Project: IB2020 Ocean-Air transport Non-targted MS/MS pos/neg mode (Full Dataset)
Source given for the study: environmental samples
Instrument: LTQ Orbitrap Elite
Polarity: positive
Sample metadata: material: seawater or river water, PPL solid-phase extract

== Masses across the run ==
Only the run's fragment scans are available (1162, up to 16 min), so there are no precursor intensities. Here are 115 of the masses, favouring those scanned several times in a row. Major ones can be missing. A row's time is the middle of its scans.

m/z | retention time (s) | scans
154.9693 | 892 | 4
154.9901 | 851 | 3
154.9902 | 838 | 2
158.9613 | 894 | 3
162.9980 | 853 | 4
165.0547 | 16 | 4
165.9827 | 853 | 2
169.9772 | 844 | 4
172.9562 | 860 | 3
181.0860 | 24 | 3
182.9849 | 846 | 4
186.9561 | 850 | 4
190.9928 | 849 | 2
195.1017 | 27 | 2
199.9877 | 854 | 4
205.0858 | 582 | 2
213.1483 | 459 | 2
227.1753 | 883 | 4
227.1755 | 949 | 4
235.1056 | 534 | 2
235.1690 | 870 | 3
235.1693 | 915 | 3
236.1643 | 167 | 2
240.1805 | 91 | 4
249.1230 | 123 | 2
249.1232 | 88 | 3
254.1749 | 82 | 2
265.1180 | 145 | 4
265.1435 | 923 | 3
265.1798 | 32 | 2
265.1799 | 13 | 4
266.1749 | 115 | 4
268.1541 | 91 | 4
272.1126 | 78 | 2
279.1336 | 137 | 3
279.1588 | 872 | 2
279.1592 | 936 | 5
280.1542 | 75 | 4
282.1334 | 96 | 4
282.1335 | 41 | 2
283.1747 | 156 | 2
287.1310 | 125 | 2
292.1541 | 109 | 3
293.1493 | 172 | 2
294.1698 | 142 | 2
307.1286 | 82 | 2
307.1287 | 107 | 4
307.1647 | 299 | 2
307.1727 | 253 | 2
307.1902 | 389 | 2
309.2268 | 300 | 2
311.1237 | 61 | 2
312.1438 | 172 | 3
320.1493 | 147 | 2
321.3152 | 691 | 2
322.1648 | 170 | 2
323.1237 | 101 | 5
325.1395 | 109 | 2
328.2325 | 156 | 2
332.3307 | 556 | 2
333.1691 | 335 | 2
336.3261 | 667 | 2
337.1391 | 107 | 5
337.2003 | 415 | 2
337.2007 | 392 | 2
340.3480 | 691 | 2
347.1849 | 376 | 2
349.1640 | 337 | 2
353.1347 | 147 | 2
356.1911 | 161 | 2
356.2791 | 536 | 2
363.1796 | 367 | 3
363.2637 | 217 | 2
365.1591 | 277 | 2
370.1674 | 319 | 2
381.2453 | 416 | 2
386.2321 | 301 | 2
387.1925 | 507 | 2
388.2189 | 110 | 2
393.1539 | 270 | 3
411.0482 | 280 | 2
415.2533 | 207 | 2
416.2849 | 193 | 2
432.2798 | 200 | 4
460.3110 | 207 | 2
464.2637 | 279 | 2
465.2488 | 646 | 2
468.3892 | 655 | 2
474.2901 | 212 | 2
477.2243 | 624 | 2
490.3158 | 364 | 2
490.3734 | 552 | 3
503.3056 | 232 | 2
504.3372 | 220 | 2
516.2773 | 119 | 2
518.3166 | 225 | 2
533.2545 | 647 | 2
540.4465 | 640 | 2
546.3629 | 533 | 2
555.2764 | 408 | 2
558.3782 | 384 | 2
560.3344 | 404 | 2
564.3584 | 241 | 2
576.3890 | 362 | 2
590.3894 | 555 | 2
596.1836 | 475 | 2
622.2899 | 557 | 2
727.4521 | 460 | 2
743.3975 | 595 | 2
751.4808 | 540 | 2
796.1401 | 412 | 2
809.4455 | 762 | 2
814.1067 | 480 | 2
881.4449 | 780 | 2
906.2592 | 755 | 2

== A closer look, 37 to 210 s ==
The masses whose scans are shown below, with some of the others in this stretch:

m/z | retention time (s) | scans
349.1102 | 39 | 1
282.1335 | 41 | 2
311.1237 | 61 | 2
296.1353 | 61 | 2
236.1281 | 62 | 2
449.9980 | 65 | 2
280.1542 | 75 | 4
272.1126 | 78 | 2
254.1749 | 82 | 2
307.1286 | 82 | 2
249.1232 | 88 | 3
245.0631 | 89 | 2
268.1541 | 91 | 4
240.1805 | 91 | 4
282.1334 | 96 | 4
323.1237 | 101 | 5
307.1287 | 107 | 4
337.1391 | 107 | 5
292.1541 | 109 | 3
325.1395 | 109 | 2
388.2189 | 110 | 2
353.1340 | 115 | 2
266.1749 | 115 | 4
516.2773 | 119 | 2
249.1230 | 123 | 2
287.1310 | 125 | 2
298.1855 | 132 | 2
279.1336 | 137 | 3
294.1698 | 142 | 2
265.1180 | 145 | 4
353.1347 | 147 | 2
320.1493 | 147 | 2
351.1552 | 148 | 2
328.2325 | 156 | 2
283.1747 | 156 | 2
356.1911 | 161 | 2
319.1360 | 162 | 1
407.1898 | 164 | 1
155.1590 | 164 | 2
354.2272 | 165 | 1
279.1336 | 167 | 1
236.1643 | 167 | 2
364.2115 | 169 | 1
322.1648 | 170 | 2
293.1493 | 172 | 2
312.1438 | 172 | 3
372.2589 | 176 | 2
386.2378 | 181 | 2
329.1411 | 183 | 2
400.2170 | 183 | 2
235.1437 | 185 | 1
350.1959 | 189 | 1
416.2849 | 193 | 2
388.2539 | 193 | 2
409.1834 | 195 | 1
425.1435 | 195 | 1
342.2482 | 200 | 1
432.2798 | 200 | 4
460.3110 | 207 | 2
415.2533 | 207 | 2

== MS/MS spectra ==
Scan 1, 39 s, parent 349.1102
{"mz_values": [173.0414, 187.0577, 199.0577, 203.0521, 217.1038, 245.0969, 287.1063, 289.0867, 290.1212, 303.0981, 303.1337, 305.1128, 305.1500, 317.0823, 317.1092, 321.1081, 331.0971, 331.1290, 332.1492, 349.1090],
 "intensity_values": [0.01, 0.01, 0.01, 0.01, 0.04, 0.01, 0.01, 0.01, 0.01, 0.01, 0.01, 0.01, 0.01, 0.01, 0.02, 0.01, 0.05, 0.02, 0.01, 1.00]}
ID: Ion C12H22NaO10+, likely [M+Na]+ of C12H22O10; structure open.

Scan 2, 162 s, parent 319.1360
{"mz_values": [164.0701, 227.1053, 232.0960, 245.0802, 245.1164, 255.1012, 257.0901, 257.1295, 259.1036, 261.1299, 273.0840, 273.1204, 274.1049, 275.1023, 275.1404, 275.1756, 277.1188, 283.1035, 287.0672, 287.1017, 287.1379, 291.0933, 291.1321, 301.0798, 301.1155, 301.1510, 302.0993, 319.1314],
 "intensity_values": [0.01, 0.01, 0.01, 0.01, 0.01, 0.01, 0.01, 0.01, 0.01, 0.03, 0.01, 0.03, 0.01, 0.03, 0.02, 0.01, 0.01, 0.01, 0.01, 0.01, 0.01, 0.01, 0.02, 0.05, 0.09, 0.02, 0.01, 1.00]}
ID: Reads as calcium adduct ion (CaC12H27N2O3S+).

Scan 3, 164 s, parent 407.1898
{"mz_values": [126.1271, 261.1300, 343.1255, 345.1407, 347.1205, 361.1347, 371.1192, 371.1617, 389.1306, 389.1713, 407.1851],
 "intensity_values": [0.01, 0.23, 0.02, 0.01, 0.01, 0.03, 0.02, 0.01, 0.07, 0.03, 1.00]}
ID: Tentative composition C16H32NaO10+. This scan alone may not settle the call.
Assigned peaks:
  261.1300 C10H22NaO6+ (C6H10O4 lost)
  407.1851 C16H32NaO10+ precursor

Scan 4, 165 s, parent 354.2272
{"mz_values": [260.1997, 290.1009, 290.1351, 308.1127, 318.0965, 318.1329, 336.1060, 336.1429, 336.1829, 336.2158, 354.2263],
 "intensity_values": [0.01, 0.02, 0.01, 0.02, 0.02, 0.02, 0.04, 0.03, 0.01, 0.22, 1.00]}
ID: Precursor loses H2O to 336.2158. Ranked ion formulas (unconfirmed): C19H32NO5+, score 0.59. If right, neutral C19H31NO5, [M+H]+. Assuming C19H32NO5+: assigned ions: 336.2158 C19H30NO4+, 260.1997 C17H26NO+.

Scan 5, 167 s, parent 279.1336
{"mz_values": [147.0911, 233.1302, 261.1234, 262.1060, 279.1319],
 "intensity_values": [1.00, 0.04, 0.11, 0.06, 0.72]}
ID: Likely alpha-ribazole, Cc1cc2ncn(C3OC(CO)C(O)C3O)c2cc1C (C14H18N2O4, [M+H]+).
Assigned peaks:
  147.0911 C9H11N2+ (C5H8O4 lost)
  262.1060 C14H16NO4+ (NH3 lost)
  279.1319 C14H19N2O4+ precursor
Structure candidates for C14H18N2O4 [M+H]+, most likely first:
  alpha-ribazole, Cc1cc2ncn(C3OC(CO)C(O)C3O)c2cc1C, p=0.81
  other, p=0.19

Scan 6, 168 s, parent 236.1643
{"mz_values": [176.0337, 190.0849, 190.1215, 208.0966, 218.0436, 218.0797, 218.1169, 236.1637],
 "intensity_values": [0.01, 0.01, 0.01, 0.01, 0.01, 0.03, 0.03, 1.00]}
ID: Tentative composition C14H22NO2+. This scan alone may not settle the call.

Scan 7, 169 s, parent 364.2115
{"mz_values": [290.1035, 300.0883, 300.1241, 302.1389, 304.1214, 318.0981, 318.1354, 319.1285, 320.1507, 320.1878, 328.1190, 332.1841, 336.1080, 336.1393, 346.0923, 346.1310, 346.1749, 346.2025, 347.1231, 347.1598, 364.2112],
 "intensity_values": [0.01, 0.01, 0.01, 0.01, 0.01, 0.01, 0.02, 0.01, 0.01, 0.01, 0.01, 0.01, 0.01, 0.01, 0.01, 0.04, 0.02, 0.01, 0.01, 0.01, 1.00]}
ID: Composition C20H30NO5+; not identified further. This scan alone may not settle the call.

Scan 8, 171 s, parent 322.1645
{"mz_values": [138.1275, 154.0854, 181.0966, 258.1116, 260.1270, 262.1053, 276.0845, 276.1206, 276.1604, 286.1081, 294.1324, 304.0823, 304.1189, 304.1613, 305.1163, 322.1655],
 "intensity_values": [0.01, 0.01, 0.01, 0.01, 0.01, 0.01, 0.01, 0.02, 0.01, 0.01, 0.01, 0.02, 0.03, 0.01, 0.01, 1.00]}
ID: Precursor loses C2H4 to 294.1324, C2H6O to 276.1206. Fragments with one fitting formula: 154.0854 C8H12NO2+, 138.1275 C9H16N+.

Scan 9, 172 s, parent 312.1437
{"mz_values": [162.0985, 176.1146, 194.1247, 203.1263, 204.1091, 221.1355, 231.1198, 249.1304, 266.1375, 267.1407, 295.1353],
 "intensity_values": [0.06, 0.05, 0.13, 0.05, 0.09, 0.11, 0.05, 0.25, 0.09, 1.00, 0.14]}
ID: Composition C15H22NO6+; not identified further. This scan alone may not settle the call. Much of the strong signal is not assigned to this ion.

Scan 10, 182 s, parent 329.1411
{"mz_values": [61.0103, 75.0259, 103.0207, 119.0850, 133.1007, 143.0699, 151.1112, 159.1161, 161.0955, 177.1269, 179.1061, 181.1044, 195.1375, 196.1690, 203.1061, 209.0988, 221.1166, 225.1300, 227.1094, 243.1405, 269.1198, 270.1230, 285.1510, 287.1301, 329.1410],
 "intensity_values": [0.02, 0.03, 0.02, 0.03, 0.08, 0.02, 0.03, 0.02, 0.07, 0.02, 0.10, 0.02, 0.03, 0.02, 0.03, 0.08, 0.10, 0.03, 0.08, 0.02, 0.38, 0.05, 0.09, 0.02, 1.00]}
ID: Precursor loses CO2 to 285.1510, C2H4O2 to 269.1198. Ranked ion formulas (unconfirmed): C16H25O5S+, score 0.83. If right, neutral C16H24O5S, [M+H]+. Assuming C16H25O5S+: peaks explained: 287.1301 C14H23O4S+, 285.1510 C15H25O3S+, 269.1198 C14H21O3S+, 243.1405 C13H23O2S+, 227.1094 C12H19O2S+, 225.1300 C13H21OS+, 221.1166 C13H17O3+, 209.0988 C12H17OS+, 203.1061 C13H15O2+, 195.1375 C12H19O2+, 181.1044 C11H17S+, 179.1061 C11H15O2+, 177.1269 C12H17O+, 161.0955 C11H13O+, 159.1161 C12H15+, 151.1112 C10H15O+, 143.0699 C7H11O3+, 133.1007 C10H13+, 119.0850 C9H11+, 103.0207 C4H7OS+, 75.0259 C3H7S+, 61.0103 C2H5S+.

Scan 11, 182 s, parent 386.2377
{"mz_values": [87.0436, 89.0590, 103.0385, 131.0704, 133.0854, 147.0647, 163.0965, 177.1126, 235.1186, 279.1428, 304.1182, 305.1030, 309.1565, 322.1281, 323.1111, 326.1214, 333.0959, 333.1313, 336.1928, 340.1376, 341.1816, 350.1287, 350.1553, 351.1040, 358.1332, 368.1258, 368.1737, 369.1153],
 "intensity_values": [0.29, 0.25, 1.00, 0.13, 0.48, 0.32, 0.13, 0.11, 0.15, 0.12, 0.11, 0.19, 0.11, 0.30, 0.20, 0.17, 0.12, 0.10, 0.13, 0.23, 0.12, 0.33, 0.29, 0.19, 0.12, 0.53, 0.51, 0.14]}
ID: Ion C16H36NO9+, likely [M+NH4]+ of C16H32O9; structure open.

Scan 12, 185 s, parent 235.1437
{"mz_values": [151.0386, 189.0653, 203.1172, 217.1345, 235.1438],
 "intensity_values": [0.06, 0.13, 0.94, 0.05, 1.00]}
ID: Tentative composition C13H19N2O2+.
Assigned peaks:
  203.1172 C12H15N2O+ (CH4O lost)
  235.1438 C13H19N2O2+ precursor

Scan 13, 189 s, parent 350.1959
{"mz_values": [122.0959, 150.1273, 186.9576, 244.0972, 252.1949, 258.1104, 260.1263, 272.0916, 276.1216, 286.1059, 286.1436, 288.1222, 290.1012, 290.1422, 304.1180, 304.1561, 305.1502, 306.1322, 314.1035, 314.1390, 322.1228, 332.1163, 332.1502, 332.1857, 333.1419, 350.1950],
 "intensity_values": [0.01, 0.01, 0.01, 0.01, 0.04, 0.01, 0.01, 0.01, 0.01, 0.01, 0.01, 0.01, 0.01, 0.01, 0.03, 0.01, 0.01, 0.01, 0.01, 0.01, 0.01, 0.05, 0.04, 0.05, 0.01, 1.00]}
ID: Fragments with one fitting formula: 150.1273 C10H16N+, 122.0959 C8H12N+.

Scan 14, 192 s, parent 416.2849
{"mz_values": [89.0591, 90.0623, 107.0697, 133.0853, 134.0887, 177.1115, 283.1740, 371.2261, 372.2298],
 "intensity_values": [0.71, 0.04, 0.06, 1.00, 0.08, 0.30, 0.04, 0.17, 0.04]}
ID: Ion C18H42NO9+, likely [M+NH4]+ of C18H38O9; structure open.
Assigned peaks:
  89.0591 C4H9O2+
  107.0697 C4H11O3+
  133.0853 C6H13O3+
  177.1115 C8H17O4+
  283.1740 C12H27O7+ (C6H15NO2 lost)
  371.2261 C16H35O9+ (C2H7N lost)
Structure candidates for C18H38O9 [M+NH4]+, most likely first:
  3,6,9,12,15,18,21,24-octaoxahexacosan-1-ol, CCOCCOCCOCCOCCOCCOCCOCCOCCO, p=0.41
  other, p=0.59

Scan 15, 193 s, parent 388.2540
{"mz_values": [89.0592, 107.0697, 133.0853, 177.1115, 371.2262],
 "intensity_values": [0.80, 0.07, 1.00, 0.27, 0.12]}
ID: [M+NH4]+ of C16H34O9: Octaethylene glycol, OCCOCCOCCOCCOCCOCCOCCOCCO.
Assigned peaks:
  89.0592 C4H9O2+
  107.0697 C4H11O3+
  133.0853 C6H13O3+
  177.1115 C8H17O4+
  371.2262 C16H35O9+ (NH3 lost)
Structure candidates for C16H34O9 [M+NH4]+, most likely first:
  Octaethylene glycol, OCCOCCOCCOCCOCCOCCOCCOCCO, p=0.90
  other, p=0.10

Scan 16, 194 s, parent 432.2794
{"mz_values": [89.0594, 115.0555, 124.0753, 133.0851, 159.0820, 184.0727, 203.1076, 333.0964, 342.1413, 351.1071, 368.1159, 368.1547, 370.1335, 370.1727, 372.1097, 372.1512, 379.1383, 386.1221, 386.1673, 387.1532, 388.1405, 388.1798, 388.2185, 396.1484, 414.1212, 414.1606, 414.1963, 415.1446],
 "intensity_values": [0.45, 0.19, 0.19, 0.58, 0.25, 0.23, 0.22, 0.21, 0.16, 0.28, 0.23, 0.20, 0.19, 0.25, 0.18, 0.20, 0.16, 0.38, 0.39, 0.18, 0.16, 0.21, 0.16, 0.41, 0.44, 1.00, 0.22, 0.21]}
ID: Tentative composition C18H42NO10+. This scan alone may not settle the call.

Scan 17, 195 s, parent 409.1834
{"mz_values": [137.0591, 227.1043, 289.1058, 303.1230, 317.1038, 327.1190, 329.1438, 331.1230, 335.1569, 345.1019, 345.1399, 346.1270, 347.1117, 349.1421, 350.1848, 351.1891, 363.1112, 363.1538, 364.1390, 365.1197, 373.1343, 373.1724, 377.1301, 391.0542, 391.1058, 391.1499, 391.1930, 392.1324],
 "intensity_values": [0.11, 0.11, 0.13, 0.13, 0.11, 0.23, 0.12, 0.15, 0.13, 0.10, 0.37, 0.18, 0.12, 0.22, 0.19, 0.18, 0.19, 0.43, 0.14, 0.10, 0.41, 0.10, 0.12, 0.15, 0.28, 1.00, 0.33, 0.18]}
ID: Elutes with scan 15, and together they fit one molecule, C16H34O9, as [M+NH4]+ there and [M+K]+ here. Without that clue: Fragments with one fitting formula: 137.0591 C8H9O2+.

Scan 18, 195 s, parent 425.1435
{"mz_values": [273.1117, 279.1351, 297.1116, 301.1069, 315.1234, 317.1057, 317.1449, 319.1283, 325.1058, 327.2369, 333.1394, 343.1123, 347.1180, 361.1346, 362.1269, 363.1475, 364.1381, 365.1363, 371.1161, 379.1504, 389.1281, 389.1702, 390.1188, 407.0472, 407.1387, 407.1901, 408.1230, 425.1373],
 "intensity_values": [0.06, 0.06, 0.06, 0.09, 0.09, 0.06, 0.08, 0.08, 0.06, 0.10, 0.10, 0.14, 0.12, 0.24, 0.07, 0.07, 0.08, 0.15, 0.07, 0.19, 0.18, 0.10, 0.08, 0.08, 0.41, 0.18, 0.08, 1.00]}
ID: No annotation.

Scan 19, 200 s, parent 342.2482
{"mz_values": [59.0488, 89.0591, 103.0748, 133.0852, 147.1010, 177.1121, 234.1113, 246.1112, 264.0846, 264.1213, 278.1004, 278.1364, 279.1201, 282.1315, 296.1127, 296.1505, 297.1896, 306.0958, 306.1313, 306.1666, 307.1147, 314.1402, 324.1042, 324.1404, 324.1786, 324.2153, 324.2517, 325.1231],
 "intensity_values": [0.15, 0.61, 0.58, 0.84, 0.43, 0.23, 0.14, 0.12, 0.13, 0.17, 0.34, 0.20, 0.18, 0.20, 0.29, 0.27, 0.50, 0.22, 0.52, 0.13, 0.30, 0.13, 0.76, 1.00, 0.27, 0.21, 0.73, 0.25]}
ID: Tentative composition C15H36NO7+. This scan alone may not settle the call.

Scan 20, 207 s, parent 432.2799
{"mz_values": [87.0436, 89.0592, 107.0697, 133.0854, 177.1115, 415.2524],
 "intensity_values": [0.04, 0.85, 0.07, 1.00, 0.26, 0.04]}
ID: Likely Nonaethylene glycol, OCCOCCOCCOCCOCCOCCOCCOCCOCCO (C18H38O10, [M+NH4]+). Class: Organooxygen compounds.
Assigned peaks:
  87.0436 C4H7O2+
  89.0592 C4H9O2+
  107.0697 C4H11O3+
  133.0854 C6H13O3+
  177.1115 C8H17O4+
  415.2524 C18H39O10+ (NH3 lost)
Structure candidates for C18H38O10 [M+NH4]+, most likely first:
  Nonaethylene glycol, OCCOCCOCCOCCOCCOCCOCCOCCOCCO, p=0.88
  other, p=0.12

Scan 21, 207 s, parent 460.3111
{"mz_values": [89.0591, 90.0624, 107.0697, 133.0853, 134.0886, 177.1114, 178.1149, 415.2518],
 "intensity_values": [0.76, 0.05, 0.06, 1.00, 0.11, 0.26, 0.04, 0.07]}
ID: Tentatively PEG-10EO, CCOCCOCCOCCOCCOCCOCCOCCOCCOCCO (C20H42O10, [M+NH4]+).
Assigned peaks:
  89.0591 C4H9O2+
  107.0697 C4H11O3+
  133.0853 C6H13O3+
  177.1114 C8H17O4+
  415.2518 C18H39O10+ (C2H7N lost)
Structure candidates for C20H42O10 [M+NH4]+, most likely first:
  PEG-10EO, CCOCCOCCOCCOCCOCCOCCOCCOCCOCCO, p=0.55
  other, p=0.45

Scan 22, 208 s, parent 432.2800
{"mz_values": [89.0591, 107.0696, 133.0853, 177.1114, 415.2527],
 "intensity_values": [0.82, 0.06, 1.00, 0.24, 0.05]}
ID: Likely Nonaethylene glycol, OCCOCCOCCOCCOCCOCCOCCOCCOCCO (C18H38O10, [M+NH4]+). Class: Organooxygen compounds.
Assigned peaks:
  89.0591 C4H9O2+
  107.0696 C4H11O3+
  133.0853 C6H13O3+
  177.1114 C8H17O4+
  415.2527 C18H39O10+ (NH3 lost)
Structure candidates for C18H38O10 [M+NH4]+, most likely first:
  Nonaethylene glycol, OCCOCCOCCOCCOCCOCCOCCOCCOCCO, p=0.88
  other, p=0.12

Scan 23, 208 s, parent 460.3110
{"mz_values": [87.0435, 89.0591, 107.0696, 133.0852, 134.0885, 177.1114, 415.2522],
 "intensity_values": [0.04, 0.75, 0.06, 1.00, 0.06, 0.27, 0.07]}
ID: Tentatively PEG-10EO, CCOCCOCCOCCOCCOCCOCCOCCOCCOCCO (C20H42O10, [M+NH4]+).
Assigned peaks:
  87.0435 C4H7O2+
  89.0591 C4H9O2+
  107.0696 C4H11O3+
  133.0852 C6H13O3+
  177.1114 C8H17O4+
  415.2522 C18H39O10+ (C2H7N lost)
Structure candidates for C20H42O10 [M+NH4]+, most likely first:
  PEG-10EO, CCOCCOCCOCCOCCOCCOCCOCCOCCOCCO, p=0.55
  other, p=0.45

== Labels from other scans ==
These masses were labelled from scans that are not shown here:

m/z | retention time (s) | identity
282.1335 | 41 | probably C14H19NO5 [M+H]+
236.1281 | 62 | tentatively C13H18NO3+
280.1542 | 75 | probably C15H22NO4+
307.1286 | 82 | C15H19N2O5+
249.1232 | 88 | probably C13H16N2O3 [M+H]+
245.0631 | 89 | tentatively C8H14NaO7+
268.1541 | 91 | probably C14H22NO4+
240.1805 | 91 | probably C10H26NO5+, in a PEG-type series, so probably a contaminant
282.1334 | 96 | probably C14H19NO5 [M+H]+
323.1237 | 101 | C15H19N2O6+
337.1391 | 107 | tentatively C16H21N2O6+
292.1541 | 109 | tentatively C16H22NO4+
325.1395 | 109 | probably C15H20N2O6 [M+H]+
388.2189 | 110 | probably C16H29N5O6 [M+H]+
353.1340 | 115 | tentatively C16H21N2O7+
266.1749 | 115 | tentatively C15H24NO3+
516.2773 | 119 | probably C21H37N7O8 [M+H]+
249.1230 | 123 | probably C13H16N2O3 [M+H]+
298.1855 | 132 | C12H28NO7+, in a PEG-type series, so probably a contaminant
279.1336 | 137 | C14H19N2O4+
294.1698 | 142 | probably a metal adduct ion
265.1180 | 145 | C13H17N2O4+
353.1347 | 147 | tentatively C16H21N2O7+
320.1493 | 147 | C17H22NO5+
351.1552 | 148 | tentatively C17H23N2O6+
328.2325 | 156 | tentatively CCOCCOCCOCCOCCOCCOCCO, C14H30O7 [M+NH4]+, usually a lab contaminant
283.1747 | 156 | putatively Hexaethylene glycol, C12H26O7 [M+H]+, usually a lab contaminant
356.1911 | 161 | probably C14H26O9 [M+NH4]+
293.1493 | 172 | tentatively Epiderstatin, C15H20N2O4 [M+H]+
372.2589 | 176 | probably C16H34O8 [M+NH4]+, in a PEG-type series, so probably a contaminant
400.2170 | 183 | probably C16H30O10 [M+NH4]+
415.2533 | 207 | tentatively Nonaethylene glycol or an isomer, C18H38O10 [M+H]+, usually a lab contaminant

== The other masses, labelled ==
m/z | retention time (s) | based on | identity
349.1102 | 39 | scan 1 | probably C12H22O10 [M+Na]+
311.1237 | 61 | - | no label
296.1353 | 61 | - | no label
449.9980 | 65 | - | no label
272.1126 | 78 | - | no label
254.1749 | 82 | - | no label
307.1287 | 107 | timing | probably [M+H-H2O]+ of the molecule that gives 325.1395 (C15H20N2O6)
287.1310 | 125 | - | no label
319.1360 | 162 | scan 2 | probably a calcium adduct ion
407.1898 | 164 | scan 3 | tentatively C16H32NaO10+
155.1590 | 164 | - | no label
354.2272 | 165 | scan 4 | no label
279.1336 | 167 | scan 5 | likely alpha-ribazole, C14H18N2O4 [M+H]+
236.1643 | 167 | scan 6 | tentatively C14H22NO2+
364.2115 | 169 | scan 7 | probably C20H30NO5+
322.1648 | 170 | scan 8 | no label
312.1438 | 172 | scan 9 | probably C15H22NO6+ (the spectrum may be mixed)
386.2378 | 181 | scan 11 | probably C16H32O9 [M+NH4]+, in a PEG-type series, so probably a contaminant
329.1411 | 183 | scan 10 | no label
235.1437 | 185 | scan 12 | tentatively C13H19N2O2+
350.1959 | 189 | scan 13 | no label
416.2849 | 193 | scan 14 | probably C18H38O9 [M+NH4]+, in a PEG-type series, so probably a contaminant
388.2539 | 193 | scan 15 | Octaethylene glycol, C16H34O9 [M+NH4]+, usually a lab contaminant
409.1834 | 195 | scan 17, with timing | probably [M+K]+ of the molecule that gives 388.2539 (Octaethylene glycol), usually a lab contaminant
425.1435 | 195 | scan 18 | no label
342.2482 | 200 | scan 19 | tentatively C15H36NO7+
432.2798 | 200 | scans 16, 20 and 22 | likely Nonaethylene glycol, C18H38O10 [M+NH4]+, usually a lab contaminant
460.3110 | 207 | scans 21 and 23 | tentatively PEG-10EO, C20H42O10 [M+NH4]+, usually a lab contaminant

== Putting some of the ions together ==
- At 109 s, 2 masses probably come from one molecule, C15H20N2O6: 325.1395 [M+H]+ and 307.1287 [M+H-H2O]+.
- At 193 s, 2 masses probably come from one molecule, Octaethylene glycol (C16H34O9), usually a lab contaminant: 388.2539 [M+NH4]+ and 409.1834 [M+K]+.